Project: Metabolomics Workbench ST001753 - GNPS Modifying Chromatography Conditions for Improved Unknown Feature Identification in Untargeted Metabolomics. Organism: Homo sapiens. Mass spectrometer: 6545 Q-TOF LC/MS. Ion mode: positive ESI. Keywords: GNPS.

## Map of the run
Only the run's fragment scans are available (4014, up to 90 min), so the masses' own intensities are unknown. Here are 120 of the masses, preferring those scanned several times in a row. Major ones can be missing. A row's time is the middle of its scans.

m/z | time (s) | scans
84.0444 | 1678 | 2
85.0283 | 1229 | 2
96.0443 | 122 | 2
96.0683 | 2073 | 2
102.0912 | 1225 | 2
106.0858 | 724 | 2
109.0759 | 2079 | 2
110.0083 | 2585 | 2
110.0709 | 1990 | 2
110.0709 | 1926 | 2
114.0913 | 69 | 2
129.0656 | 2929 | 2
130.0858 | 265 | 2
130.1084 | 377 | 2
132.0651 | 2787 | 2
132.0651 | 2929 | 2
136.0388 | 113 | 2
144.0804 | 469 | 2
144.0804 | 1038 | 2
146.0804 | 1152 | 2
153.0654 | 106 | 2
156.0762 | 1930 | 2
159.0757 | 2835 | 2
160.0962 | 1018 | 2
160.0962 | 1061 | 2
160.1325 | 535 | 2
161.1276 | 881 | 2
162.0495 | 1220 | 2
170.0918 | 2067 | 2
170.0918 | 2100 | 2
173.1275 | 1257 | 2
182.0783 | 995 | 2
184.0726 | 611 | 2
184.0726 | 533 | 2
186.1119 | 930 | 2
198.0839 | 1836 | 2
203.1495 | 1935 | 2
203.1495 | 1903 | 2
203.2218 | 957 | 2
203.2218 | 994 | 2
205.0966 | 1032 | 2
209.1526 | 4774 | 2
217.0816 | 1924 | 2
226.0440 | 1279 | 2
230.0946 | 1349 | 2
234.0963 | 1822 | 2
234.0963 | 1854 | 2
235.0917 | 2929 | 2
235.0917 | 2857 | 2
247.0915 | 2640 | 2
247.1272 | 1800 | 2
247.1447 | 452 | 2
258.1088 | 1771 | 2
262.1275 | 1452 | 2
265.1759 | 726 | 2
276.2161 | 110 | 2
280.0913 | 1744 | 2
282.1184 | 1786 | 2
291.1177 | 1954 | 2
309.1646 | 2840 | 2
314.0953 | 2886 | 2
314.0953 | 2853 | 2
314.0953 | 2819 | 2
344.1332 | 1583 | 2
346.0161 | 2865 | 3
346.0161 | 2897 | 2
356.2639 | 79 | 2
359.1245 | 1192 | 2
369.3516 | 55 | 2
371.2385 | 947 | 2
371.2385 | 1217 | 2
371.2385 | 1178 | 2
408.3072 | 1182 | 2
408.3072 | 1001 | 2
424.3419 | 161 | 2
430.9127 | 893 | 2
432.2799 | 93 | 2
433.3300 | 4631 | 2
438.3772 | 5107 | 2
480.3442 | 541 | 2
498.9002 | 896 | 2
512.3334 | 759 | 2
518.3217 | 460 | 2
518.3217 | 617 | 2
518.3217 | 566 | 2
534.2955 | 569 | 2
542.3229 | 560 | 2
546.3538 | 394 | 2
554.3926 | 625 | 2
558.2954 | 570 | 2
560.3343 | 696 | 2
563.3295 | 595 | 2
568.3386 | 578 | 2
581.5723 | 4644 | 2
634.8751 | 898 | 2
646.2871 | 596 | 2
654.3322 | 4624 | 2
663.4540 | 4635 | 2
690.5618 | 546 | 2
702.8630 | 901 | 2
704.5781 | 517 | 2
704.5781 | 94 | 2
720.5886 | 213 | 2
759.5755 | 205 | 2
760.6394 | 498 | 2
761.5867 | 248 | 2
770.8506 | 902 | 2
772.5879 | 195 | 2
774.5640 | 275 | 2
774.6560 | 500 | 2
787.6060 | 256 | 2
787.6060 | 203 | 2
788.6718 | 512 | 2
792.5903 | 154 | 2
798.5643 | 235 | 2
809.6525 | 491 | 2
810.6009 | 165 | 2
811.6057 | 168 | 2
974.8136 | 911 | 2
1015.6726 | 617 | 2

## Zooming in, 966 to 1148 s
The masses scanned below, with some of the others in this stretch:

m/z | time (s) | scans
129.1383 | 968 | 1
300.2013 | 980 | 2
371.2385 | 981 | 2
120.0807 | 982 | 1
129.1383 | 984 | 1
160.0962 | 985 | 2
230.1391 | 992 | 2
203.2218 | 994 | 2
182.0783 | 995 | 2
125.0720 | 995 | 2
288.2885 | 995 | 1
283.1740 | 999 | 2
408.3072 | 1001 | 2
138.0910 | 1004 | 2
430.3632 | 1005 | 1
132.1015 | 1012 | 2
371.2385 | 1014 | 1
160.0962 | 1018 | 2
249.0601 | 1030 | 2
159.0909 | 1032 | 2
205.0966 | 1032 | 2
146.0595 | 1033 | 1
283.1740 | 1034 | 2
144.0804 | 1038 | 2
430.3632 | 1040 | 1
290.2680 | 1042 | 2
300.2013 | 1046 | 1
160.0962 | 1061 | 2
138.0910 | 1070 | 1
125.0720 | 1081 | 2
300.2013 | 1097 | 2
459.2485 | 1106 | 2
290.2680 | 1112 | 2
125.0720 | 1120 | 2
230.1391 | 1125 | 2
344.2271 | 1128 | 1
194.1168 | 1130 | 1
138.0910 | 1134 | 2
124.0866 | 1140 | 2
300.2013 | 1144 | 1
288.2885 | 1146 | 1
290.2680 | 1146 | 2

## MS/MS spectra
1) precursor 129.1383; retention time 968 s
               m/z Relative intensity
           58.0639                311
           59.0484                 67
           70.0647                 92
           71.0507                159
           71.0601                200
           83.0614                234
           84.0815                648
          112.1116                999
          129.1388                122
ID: C7H17N2+; most likely C7H16N2 as [M+H]+. No structure assigned. Confidence 0.90.
Possible structures for C7H16N2 [M+H]+ (probability):
  3-pyrrolidin-1-ylpropan-1-amine, NCCCN1CCCC1 0.23
  not listed 0.77
Annotated peaks:
  70.0647 C4H8N+
  71.0601 C3H7N2+
  84.0815 C5H10N+
  112.1116 C7H14N+
  129.1388 C7H17N2+ precursor

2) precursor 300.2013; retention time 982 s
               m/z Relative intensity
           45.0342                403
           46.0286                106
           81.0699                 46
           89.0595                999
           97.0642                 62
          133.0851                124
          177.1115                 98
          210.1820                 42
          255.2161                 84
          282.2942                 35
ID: [M+NH4]+ of C12H26O7, probably Hexaethylene glycol, OCCOCCOCCOCCOCCOCCO. Confidence 0.89.
Possible structures for C12H26O7 [M+NH4]+ (probability):
  Hexaethylene glycol, OCCOCCOCCOCCOCCOCCO 0.89
  not listed 0.11
Annotated peaks:
  45.0342 C2H5O+
  81.0699 C6H9+
  89.0595 C4H9O2+
  97.0642 C6H9O+
  133.0851 C6H13O3+

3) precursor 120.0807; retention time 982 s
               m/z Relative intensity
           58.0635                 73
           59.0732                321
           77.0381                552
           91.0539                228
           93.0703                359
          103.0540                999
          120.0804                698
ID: The ion is C8H10N+. Confidence 1.00.
Annotated peaks:
  77.0381 C6H5+
  91.0539 C7H7+
  93.0703 C7H9+
  103.0540 C8H7+
  120.0804 C8H10N+ precursor

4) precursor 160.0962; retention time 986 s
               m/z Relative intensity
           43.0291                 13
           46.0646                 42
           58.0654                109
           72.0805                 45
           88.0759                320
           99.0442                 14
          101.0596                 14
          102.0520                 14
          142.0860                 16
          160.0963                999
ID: [M+H]+ of C7H13NO3; best candidate, uncertain: Betonicine, C[N+]1(C)CC(O)CC1C(=O)[O-]. Confidence 0.55.
Possible structures (probability):
  Betonicine, C[N+]1(C)CC(O)CC1C(=O)[O-] as [M+H]+ 0.55
  4-methyl-1,4-oxazepane-6-carboxylic acid, CN1CCOCC(C(=O)O)C1 as [M+H]+ 0.05
  4-hydroxy-1,1-dimethyl-3-pyrrolidin-1-iumcarboxylic acid, C[N+]1(C)CC(O)C(C(=O)O)C1 as [M]+ 0.04
  not listed 0.36
Annotated peaks:
  46.0646 C2H8N+
  58.0654 C3H8N+
  72.0805 C4H10N+
  88.0759 C4H10NO+
  99.0442 C5H7O2+
  101.0596 C5H9O2+
  142.0860 C7H12NO2+
  160.0963 C7H14NO3+ precursor

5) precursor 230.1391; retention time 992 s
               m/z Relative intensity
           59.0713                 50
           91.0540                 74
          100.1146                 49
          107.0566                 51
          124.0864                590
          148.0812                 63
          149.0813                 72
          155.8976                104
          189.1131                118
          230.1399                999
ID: Tentative composition C12H16N5+. The call may need more than this one scan. Confidence 0.79.
Annotated peaks:
  91.0540 C7H7+
  124.0864 C6H10N3+
  149.0813 C7H9N4+
  189.1131 C10H13N4+
  230.1399 C12H16N5+ precursor

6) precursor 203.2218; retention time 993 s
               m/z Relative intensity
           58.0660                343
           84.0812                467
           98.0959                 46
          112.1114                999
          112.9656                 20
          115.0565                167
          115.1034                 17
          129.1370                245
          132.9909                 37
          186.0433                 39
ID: Tentative composition C10H27N4+. The call may need more than this one scan. Much of the strong signal is not assigned to this ion.

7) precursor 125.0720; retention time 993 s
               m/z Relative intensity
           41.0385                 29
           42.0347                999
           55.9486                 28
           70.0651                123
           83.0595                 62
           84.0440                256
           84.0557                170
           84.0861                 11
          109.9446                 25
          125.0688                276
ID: By mass alone: 84.0440 C4H6NO+, 83.0595 C4H7N2+, 70.0651 C4H8N+, 42.0347 C2H4N+.

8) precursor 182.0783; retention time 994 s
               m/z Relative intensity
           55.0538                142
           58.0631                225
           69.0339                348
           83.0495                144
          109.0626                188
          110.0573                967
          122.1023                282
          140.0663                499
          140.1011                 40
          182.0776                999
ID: C7H13NNaO3+; most likely C7H13NO3 as [M+Na]+. No structure assigned. Confidence 0.81.
Annotated peaks:
  55.0538 C4H7+
  69.0339 C4H5O+
  83.0495 C5H7O+
  109.0626 C5H10NaO+
  110.0573 C4H9NNaO+
  182.0776 C7H13NNaO3+ precursor

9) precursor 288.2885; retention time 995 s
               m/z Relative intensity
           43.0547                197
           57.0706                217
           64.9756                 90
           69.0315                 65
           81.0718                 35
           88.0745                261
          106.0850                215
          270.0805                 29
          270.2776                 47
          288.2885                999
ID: Precursor loses H2O to 270.2776. By mass alone: 57.0706 C4H9+, 43.0547 C3H7+.

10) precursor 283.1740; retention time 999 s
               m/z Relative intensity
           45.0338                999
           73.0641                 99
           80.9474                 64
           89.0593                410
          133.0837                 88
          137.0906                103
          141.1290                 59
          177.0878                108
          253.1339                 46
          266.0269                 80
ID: Tentative composition C12H27O7+. The call may need more than this one scan. Confidence 0.68.
Possible structures for C12H26O7 [M+H]+ (probability):
  Hexaethylene glycol, OCCOCCOCCOCCOCCOCCO 0.46
  COCCOCCOCCOCCOCCOCO 0.08
  not listed 0.46
Annotated peaks:
  45.0338 C2H5O+
  73.0641 C4H9O+
  89.0593 C4H9O2+

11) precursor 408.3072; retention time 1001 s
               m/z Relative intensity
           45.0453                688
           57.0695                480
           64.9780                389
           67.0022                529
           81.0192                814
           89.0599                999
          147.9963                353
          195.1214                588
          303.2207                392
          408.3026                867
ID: By mass alone: 89.0599 C4H9O2+, 57.0695 C4H9+.

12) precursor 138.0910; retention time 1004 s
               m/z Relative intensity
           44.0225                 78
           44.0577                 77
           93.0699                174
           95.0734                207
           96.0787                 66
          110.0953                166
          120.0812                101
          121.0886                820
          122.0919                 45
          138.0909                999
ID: C8H12NO+; most likely C8H11NO as [M+H]+. No structure assigned. Confidence 0.73.
Possible structures (probability):
  2,4,6-Trimethylpyridine 1-oxide, Cc1cc(C)[n+]([O-])c(C)c1 as [M+H]+ 0.25
  1-hydroxy-2,4,5-trimethylpyridin-1-ium, Cc1cc(C)[n+](O)cc1C as [M]+ 0.13
  1-hydroxy-2,3,6-trimethylpyridin-1-ium, Cc1ccc(C)[n+](O)c1C as [M]+ 0.09
  1-hydroxy-2,3,4-trimethylpyridin-1-ium, Cc1cc[n+](O)c(C)c1C as [M]+ 0.07
  2,3,5-trimethyl-1-oxidopyridin-1-ium, Cc1cc(C)c(C)[n+]([O-])c1 as [M+H]+ 0.04
  not listed 0.42
Annotated peaks:
  93.0699 C7H9+
  110.0953 C7H12N+
  120.0812 C8H10N+
  121.0886 C8H11N+•
  138.0909 C8H12NO+ precursor

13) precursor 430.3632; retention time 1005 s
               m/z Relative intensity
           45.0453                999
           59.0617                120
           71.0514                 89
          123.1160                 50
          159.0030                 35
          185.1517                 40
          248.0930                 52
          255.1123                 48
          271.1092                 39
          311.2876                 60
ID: Formula candidates: C23H48N3O4+, score 0.08.

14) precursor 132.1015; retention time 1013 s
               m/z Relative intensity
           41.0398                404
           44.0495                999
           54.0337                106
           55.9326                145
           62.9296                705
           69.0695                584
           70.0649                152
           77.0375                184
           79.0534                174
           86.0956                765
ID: C6H14NO2+; most likely C6H13NO2 as [M+H]+. No structure assigned. Confidence 0.98.
Possible structures for C6H13NO2 [M+H]+ (probability):
  Isoleucine, CCC(C)C(N)C(=O)O 0.37
  Leucine, CC(C)CC(N)C(=O)O 0.10
  Norleucine, CCCCC(N)C(=O)O 0.03
  not listed 0.50
Annotated peaks:
  44.0495 C2H6N+
  54.0337 C3H4N+
  69.0695 C5H9+
  70.0649 C4H8N+
  79.0534 C6H7+
  86.0956 C5H12N+

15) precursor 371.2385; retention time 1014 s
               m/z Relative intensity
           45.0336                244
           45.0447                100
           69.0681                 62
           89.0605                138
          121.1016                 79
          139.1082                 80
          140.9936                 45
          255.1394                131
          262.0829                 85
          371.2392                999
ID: By mass alone: 121.1016 C9H13+, 89.0605 C4H9O2+, 45.0336 C2H5O+.

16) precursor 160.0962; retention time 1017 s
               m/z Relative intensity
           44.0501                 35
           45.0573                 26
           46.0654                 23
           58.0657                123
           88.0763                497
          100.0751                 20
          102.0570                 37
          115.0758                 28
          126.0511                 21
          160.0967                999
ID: Likely Betonicine, C[N+]1(C)CC(O)CC1C(=O)[O-] or a close isomer (C7H13NO3, [M+H]+). Confidence 0.83.
Possible structures (probability):
  Betonicine, C[N+]1(C)CC(O)CC1C(=O)[O-] as [M+H]+ 0.42
  4-methyl-1,4-oxazepane-6-carboxylic acid, CN1CCOCC(C(=O)O)C1 as [M+H]+ 0.05
  4-hydroxy-1,1-dimethyl-3-pyrrolidin-1-iumcarboxylic acid, C[N+]1(C)CC(O)C(C(=O)O)C1 as [M]+ 0.04
  not listed 0.49
Annotated peaks:
  44.0501 C2H6N+
  46.0654 C2H8N+
  58.0657 C3H8N+
  88.0763 C4H10NO+
  100.0751 C5H10NO+
  115.0758 C6H11O2+
  160.0967 C7H14NO3+ precursor

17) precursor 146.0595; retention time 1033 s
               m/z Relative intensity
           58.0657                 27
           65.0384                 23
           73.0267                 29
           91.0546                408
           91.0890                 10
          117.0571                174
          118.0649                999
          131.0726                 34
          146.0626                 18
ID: The ion is C9H8NO+. Possibly formed in the source. Confidence 1.00.
Annotated peaks:
  91.0546 C7H7+
  117.0571 C8H7N+•
  118.0649 C8H8N+

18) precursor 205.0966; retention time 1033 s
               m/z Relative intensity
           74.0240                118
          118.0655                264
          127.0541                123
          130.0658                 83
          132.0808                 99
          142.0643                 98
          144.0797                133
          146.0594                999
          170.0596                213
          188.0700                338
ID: C11H13N2O2+; most likely C11H12N2O2 as [M+H]+. No structure assigned. Confidence 0.95. Likely class: Indoles and derivatives.
Annotated peaks:
  74.0240 C2H4NO2+
  118.0655 C8H8N+
  127.0541 C10H7+
  130.0658 C9H8N+
  132.0808 C9H10N+
  142.0643 C10H8N+
  144.0797 C10H10N+
  146.0594 C9H8NO+
  170.0596 C11H8NO+
  188.0700 C11H10NO2+

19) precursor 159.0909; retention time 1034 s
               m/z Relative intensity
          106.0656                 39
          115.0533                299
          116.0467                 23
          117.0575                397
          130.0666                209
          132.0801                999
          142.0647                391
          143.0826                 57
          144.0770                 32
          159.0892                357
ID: C10H11N2+; most likely C10H10N2 as [M+H]+. No structure assigned. Confidence 0.80.
Annotated peaks:
  115.0533 C9H7+
  117.0575 C8H7N+•
  132.0801 C9H10N+
  142.0647 C10H8N+

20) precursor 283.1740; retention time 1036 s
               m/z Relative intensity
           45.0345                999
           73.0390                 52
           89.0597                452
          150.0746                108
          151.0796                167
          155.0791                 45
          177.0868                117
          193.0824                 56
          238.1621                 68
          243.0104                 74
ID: Tentative composition C12H27O7+. The call may need more than this one scan.

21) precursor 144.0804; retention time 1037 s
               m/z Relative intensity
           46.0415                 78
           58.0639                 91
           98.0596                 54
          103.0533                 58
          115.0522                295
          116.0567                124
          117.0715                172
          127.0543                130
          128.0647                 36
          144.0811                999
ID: The ion is C10H10N+. Possibly formed in the source.

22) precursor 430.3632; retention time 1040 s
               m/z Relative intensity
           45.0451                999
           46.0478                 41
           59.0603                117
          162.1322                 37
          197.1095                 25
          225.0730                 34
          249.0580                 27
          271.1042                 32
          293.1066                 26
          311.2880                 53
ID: Formula candidates: C23H48N3O4+, score 0.30. By mass alone: 59.0603 C2H7N2+.

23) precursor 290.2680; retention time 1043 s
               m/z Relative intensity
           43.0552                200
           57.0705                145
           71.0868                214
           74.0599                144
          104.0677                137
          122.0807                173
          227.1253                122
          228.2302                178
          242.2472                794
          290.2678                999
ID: The ion is C16H36NO3+. This scan alone may not settle the call.

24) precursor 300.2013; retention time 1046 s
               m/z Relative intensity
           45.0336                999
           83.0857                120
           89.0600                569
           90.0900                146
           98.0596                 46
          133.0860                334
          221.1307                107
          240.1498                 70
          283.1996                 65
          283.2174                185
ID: [M+NH4]+ of C12H26O7, probably Hexaethylene glycol, OCCOCCOCCOCCOCCOCCO. Confidence 0.87.
Possible structures for C12H26O7 [M+NH4]+ (probability):
  Hexaethylene glycol, OCCOCCOCCOCCOCCOCCO 0.87
  not listed 0.13
Annotated peaks:
  45.0336 C2H5O+
  83.0857 C6H11+
  89.0600 C4H9O2+
  133.0860 C6H13O3+

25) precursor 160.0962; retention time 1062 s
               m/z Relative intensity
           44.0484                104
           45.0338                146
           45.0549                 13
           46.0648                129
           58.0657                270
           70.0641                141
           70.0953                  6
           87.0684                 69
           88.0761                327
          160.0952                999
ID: C7H14NO3+; most likely C7H13NO3 as [M+H]+. No structure assigned. Confidence 0.91.
Possible structures for C7H13NO3 [M+H]+ (probability):
  Betonicine, C[N+]1(C)CC(O)CC1C(=O)[O-] 0.32
  not listed 0.68
Annotated peaks:
  45.0338 C2H5O+
  46.0648 C2H8N+
  58.0657 C3H8N+
  70.0641 C4H8N+
  88.0761 C4H10NO+
  160.0952 C7H14NO3+ precursor

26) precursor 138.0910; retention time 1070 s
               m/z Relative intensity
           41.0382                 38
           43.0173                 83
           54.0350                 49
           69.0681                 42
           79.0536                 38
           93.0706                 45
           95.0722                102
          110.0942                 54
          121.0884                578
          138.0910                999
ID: C8H12NO+; most likely C8H11NO as [M+H]+. No structure assigned. Confidence 0.73.
Possible structures (probability):
  2,4,6-Trimethylpyridine 1-oxide, Cc1cc(C)[n+]([O-])c(C)c1 as [M+H]+ 0.25
  1-hydroxy-2,4,5-trimethylpyridin-1-ium, Cc1cc(C)[n+](O)cc1C as [M]+ 0.13
  1-hydroxy-2,3,6-trimethylpyridin-1-ium, Cc1ccc(C)[n+](O)c1C as [M]+ 0.09
  1-hydroxy-2,3,4-trimethylpyridin-1-ium, Cc1cc[n+](O)c(C)c1C as [M]+ 0.07
  2,3,5-trimethyl-1-oxidopyridin-1-ium, Cc1cc(C)c(C)[n+]([O-])c1 as [M+H]+ 0.04
  not listed 0.42
Annotated peaks:
  41.0382 C3H5+
  43.0173 C2H3O+
  79.0536 C6H7+
  93.0706 C7H9+
  121.0884 C8H11N+•
  138.0910 C8H12NO+ precursor

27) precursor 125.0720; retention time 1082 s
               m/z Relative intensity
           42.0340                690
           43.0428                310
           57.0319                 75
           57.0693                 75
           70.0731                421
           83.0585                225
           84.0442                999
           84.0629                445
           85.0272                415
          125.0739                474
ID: By mass alone: 84.0442 C4H6NO+, 57.0693 C4H9+, 42.0340 C2H4N+.

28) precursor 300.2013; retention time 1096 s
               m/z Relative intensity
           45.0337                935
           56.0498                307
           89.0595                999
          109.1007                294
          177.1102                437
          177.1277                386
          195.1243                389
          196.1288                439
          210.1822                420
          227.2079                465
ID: Tentative composition C12H30NO7+. This scan alone may not settle the call. Confidence 0.89.
Annotated peaks:
  45.0337 C2H5O+
  89.0595 C4H9O2+
  109.1007 C8H13+
  195.1243 C11H17NO2+•

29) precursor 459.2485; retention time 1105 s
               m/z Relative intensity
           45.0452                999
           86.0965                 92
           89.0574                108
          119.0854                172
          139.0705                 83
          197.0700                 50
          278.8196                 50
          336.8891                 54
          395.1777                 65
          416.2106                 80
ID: Tentative composition C26H31N6O2+. The call may need more than this one scan. Confidence 0.66.
Annotated peaks:
  86.0965 C5H12N+
  119.0854 C9H11+
  197.0700 C12H9N2O+

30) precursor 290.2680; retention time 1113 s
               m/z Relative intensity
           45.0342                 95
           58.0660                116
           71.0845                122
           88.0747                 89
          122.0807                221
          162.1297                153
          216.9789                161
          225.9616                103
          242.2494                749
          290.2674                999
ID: The ion is C16H36NO3+. This scan alone may not settle the call.

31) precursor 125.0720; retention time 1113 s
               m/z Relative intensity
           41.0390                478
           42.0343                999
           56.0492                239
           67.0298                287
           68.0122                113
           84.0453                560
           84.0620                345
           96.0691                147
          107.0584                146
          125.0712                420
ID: The ion is C6H9N2O+. Confidence 0.91.
Annotated peaks:
  41.0390 C3H5+
  42.0343 C2H4N+
  56.0492 C3H6N+
  67.0298 C3H3N2+
  68.0122 C3H2NO+
  125.0712 C6H9N2O+ precursor

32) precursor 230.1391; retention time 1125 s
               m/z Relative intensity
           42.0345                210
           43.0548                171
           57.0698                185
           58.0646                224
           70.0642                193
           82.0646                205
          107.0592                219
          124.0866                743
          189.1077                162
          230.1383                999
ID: The ion is C12H16N5+. Confidence 0.94. Likely class: Diazines.
Annotated peaks:
  42.0345 C2H4N+
  43.0548 C3H7+
  57.0698 C4H9+
  58.0646 C3H8N+
  70.0642 C4H8N+
  82.0646 C5H8N+
  107.0592 C6H7N2+
  124.0866 C6H10N3+
  230.1383 C12H16N5+ precursor

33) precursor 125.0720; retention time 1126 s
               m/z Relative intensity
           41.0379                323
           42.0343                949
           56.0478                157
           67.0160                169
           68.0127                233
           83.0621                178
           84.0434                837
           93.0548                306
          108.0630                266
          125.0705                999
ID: The ion is C6H9N2O+. Confidence 0.91.
Annotated peaks:
  41.0379 C3H5+
  42.0343 C2H4N+
  68.0127 C3H2NO+
  84.0434 C4H6NO+
  125.0705 C6H9N2O+ precursor

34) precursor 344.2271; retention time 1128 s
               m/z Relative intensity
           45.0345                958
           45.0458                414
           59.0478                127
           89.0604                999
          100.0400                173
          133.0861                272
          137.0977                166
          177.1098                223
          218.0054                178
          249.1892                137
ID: By mass alone: 133.0861 C6H13O3+, 100.0400 C4H6NO2+, 89.0604 C4H9O2+.

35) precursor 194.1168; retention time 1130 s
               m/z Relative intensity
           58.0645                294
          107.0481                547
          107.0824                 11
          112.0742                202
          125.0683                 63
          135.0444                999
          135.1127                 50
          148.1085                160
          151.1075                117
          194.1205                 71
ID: [M]+ of C11H16NO2; best candidate, uncertain: (4-carboxyphenyl)methyl-trimethylazanium, C[N+](C)(C)Cc1ccc(C(=O)O)cc1. Confidence 0.54.
Possible structures for C11H16NO2 [M]+ (probability):
  (4-carboxyphenyl)methyl-trimethylazanium, C[N+](C)(C)Cc1ccc(C(=O)O)cc1 0.54
  (3-carboxyphenyl)methyl-trimethylazanium, C[N+](C)(C)Cc1cccc(C(=O)O)c1 0.06
  not listed 0.40
Annotated peaks:
  58.0645 C3H8N+
  107.0481 C7H7O+
  135.0444 C8H7O2+

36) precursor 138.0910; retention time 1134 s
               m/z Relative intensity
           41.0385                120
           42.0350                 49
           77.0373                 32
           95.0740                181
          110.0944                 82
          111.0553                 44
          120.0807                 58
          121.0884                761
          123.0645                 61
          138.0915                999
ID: C8H12NO+; most likely C8H11NO as [M+H]+. No structure assigned. This scan alone may not settle the call. Confidence 0.86.
Possible structures for C8H11NO [M+H]+ (probability):
  N,N-Dimethylaniline N-oxide, C[N+](C)([O-])c1ccccc1 0.09
  N-methyl-N-(2-methylphenyl)hydroxylamine, Cc1ccccc1N(C)O 0.03
  not listed 0.88
Annotated peaks:
  41.0385 C3H5+
  120.0807 C8H10N+
  121.0884 C8H11N+•
  138.0915 C8H12NO+ precursor

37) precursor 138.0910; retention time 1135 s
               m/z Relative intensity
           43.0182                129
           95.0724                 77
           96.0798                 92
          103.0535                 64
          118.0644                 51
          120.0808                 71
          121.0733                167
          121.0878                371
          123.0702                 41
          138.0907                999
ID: C8H12NO+; most likely C8H11NO as [M+H]+. No structure assigned. Confidence 0.92.
Possible structures for C8H11NO [M+H]+ (probability):
  N,N-Dimethylaniline N-oxide, C[N+](C)([O-])c1ccccc1 0.11
  N-methyl-N-(2-methylphenyl)hydroxylamine, Cc1ccccc1N(C)O 0.04
  not listed 0.85
Annotated peaks:
  43.0182 C2H3O+
  96.0798 C6H10N+
  103.0535 C8H7+
  120.0808 C8H10N+
  121.0878 C8H11N+•
  138.0907 C8H12NO+ precursor

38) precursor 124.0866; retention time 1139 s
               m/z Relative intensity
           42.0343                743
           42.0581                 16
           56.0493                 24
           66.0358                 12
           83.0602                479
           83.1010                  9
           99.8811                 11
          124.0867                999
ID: The ion is C6H10N3+. Confidence 0.98.
Annotated peaks:
  42.0343 C2H4N+
  83.0602 C4H7N2+
  124.0867 C6H10N3+ precursor

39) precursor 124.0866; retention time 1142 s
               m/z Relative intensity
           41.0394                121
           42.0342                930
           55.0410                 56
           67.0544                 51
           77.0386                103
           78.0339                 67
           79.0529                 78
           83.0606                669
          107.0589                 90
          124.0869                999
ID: The ion is C6H10N3+. Confidence 1.00.
Annotated peaks:
  41.0394 C3H5+
  42.0342 C2H4N+
  67.0544 C5H7+
  78.0339 C5H4N+
  83.0606 C4H7N2+
  124.0869 C6H10N3+ precursor

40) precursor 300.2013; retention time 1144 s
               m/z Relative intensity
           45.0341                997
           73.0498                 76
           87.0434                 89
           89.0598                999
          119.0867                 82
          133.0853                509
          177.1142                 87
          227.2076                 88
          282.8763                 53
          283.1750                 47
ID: C12H26O7, seen as [M+NH4]+; assigned to Hexaethylene glycol, OCCOCCOCCOCCOCCOCCO. Confidence 0.90.
Possible structures for C12H26O7 [M+NH4]+ (probability):
  Hexaethylene glycol, OCCOCCOCCOCCOCCOCCO 0.90
  not listed 0.10
Annotated peaks:
  45.0341 C2H5O+
  87.0434 C4H7O2+
  89.0598 C4H9O2+
  133.0853 C6H13O3+
  283.1750 C12H27O7+

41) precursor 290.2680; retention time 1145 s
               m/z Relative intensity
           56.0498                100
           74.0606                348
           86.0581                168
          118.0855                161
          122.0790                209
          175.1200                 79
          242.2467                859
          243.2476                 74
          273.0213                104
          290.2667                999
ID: C16H36NO3+; most likely C16H35NO3 as [M+H]+. No structure assigned. Confidence 0.87.
Possible structures for C16H35NO3 [M+H]+ (probability):
  N,N-bis(2-hydroxyethyl)dodecan-1-amine oxide, CCCCCCCCCCCC[N+]([O-])(CCO)CCO 0.49
  not listed 0.51
Annotated peaks:
  56.0498 C3H6N+
  74.0606 C3H8NO+
  118.0855 C5H12NO2+
  242.2467 C15H32NO+
  290.2667 C16H36NO3+ precursor

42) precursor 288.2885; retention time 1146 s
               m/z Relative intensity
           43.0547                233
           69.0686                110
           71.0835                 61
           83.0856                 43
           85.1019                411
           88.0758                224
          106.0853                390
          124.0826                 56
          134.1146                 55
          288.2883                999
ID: The ion is C17H38NO2+. Confidence 0.97.
Annotated peaks:
  43.0547 C3H7+
  83.0856 C6H11+
  85.1019 C6H13+
  288.2883 C17H38NO2+ precursor

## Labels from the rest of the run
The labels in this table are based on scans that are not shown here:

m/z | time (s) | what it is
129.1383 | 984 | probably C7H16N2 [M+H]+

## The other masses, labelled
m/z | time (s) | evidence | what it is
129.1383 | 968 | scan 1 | probably C7H16N2 [M+H]+
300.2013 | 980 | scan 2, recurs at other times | likely Hexaethylene glycol, C12H26O7 [M+NH4]+, usually a lab contaminant (perhaps background, or a peak's tail)
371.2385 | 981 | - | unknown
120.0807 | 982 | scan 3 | C8H10N+
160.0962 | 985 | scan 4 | tentatively Betonicine, C7H13NO3 [M+H]+
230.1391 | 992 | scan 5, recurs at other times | tentatively C12H16N5+ (perhaps background, or a peak's tail)
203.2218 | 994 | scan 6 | tentatively C10H27N4+ (the spectrum may be mixed)
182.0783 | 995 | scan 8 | probably C7H13NO3 [M+Na]+
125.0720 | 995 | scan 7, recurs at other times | unknown (perhaps background, or a peak's tail)
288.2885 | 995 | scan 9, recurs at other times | unknown (perhaps background, or a peak's tail)
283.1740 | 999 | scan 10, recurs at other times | tentatively C12H27O7+ (perhaps background, or a peak's tail)
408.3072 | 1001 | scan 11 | unknown
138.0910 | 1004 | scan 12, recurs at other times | probably C8H11NO [M+H]+ (perhaps background, or a peak's tail)
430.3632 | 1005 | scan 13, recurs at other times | unknown (perhaps background, or a peak's tail)
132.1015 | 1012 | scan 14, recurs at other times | probably C6H13NO2 [M+H]+ (perhaps background, or a peak's tail)
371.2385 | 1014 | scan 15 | unknown
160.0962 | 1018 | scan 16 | likely Betonicine or an isomer, C7H13NO3 [M+H]+
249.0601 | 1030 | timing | probably [M+2Na-H]+ of the molecule that gives 205.0966 (C11H12N2O2)
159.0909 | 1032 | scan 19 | probably C10H10N2 [M+H]+
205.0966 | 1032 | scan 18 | probably C11H12N2O2 [M+H]+
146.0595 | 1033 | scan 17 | C9H8NO+
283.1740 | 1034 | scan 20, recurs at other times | tentatively C12H27O7+ (perhaps background, or a peak's tail)
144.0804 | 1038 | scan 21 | probably C10H10N+
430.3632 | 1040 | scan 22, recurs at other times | unknown (perhaps background, or a peak's tail)
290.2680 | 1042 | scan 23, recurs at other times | probably C16H36NO3+ (perhaps background, or a peak's tail)
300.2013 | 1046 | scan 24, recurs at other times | likely Hexaethylene glycol, C12H26O7 [M+NH4]+, usually a lab contaminant (perhaps background, or a peak's tail)
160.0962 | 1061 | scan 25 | probably C7H13NO3 [M+H]+
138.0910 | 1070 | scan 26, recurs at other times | probably C8H11NO [M+H]+ (perhaps background, or a peak's tail)
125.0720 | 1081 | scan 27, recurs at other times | unknown (perhaps background, or a peak's tail)
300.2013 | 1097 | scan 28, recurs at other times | tentatively C12H30NO7+ (perhaps background, or a peak's tail)
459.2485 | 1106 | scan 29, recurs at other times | tentatively C26H31N6O2+ (perhaps background, or a peak's tail)
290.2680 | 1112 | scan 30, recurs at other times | probably C16H36NO3+ (perhaps background, or a peak's tail)
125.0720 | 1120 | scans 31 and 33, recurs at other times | C6H9N2O+ (perhaps background, or a peak's tail)
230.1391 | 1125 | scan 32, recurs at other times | C12H16N5+ (perhaps background, or a peak's tail)
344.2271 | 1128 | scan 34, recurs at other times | unknown (perhaps background, or a peak's tail)
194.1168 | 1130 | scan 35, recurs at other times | tentatively (4-carboxyphenyl)methyl-trimethylazanium, C11H16NO2 [M]+, usually a lab contaminant (perhaps background, or a peak's tail)
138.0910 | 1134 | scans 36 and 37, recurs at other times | probably C8H11NO [M+H]+ (perhaps background, or a peak's tail)
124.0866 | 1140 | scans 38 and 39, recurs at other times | C6H10N3+ (perhaps background, or a peak's tail)
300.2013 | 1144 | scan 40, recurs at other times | Hexaethylene glycol, C12H26O7 [M+NH4]+, usually a lab contaminant (perhaps background, or a peak's tail)
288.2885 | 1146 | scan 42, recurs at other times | C17H38NO2+ (perhaps background, or a peak's tail)
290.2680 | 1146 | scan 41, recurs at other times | probably C16H35NO3 [M+H]+ (perhaps background, or a peak's tail)

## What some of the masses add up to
- At 1032 s, 2 masses probably come from one molecule, C11H12N2O2: 205.0966 [M+H]+ and 249.0601 [M+2Na-H]+.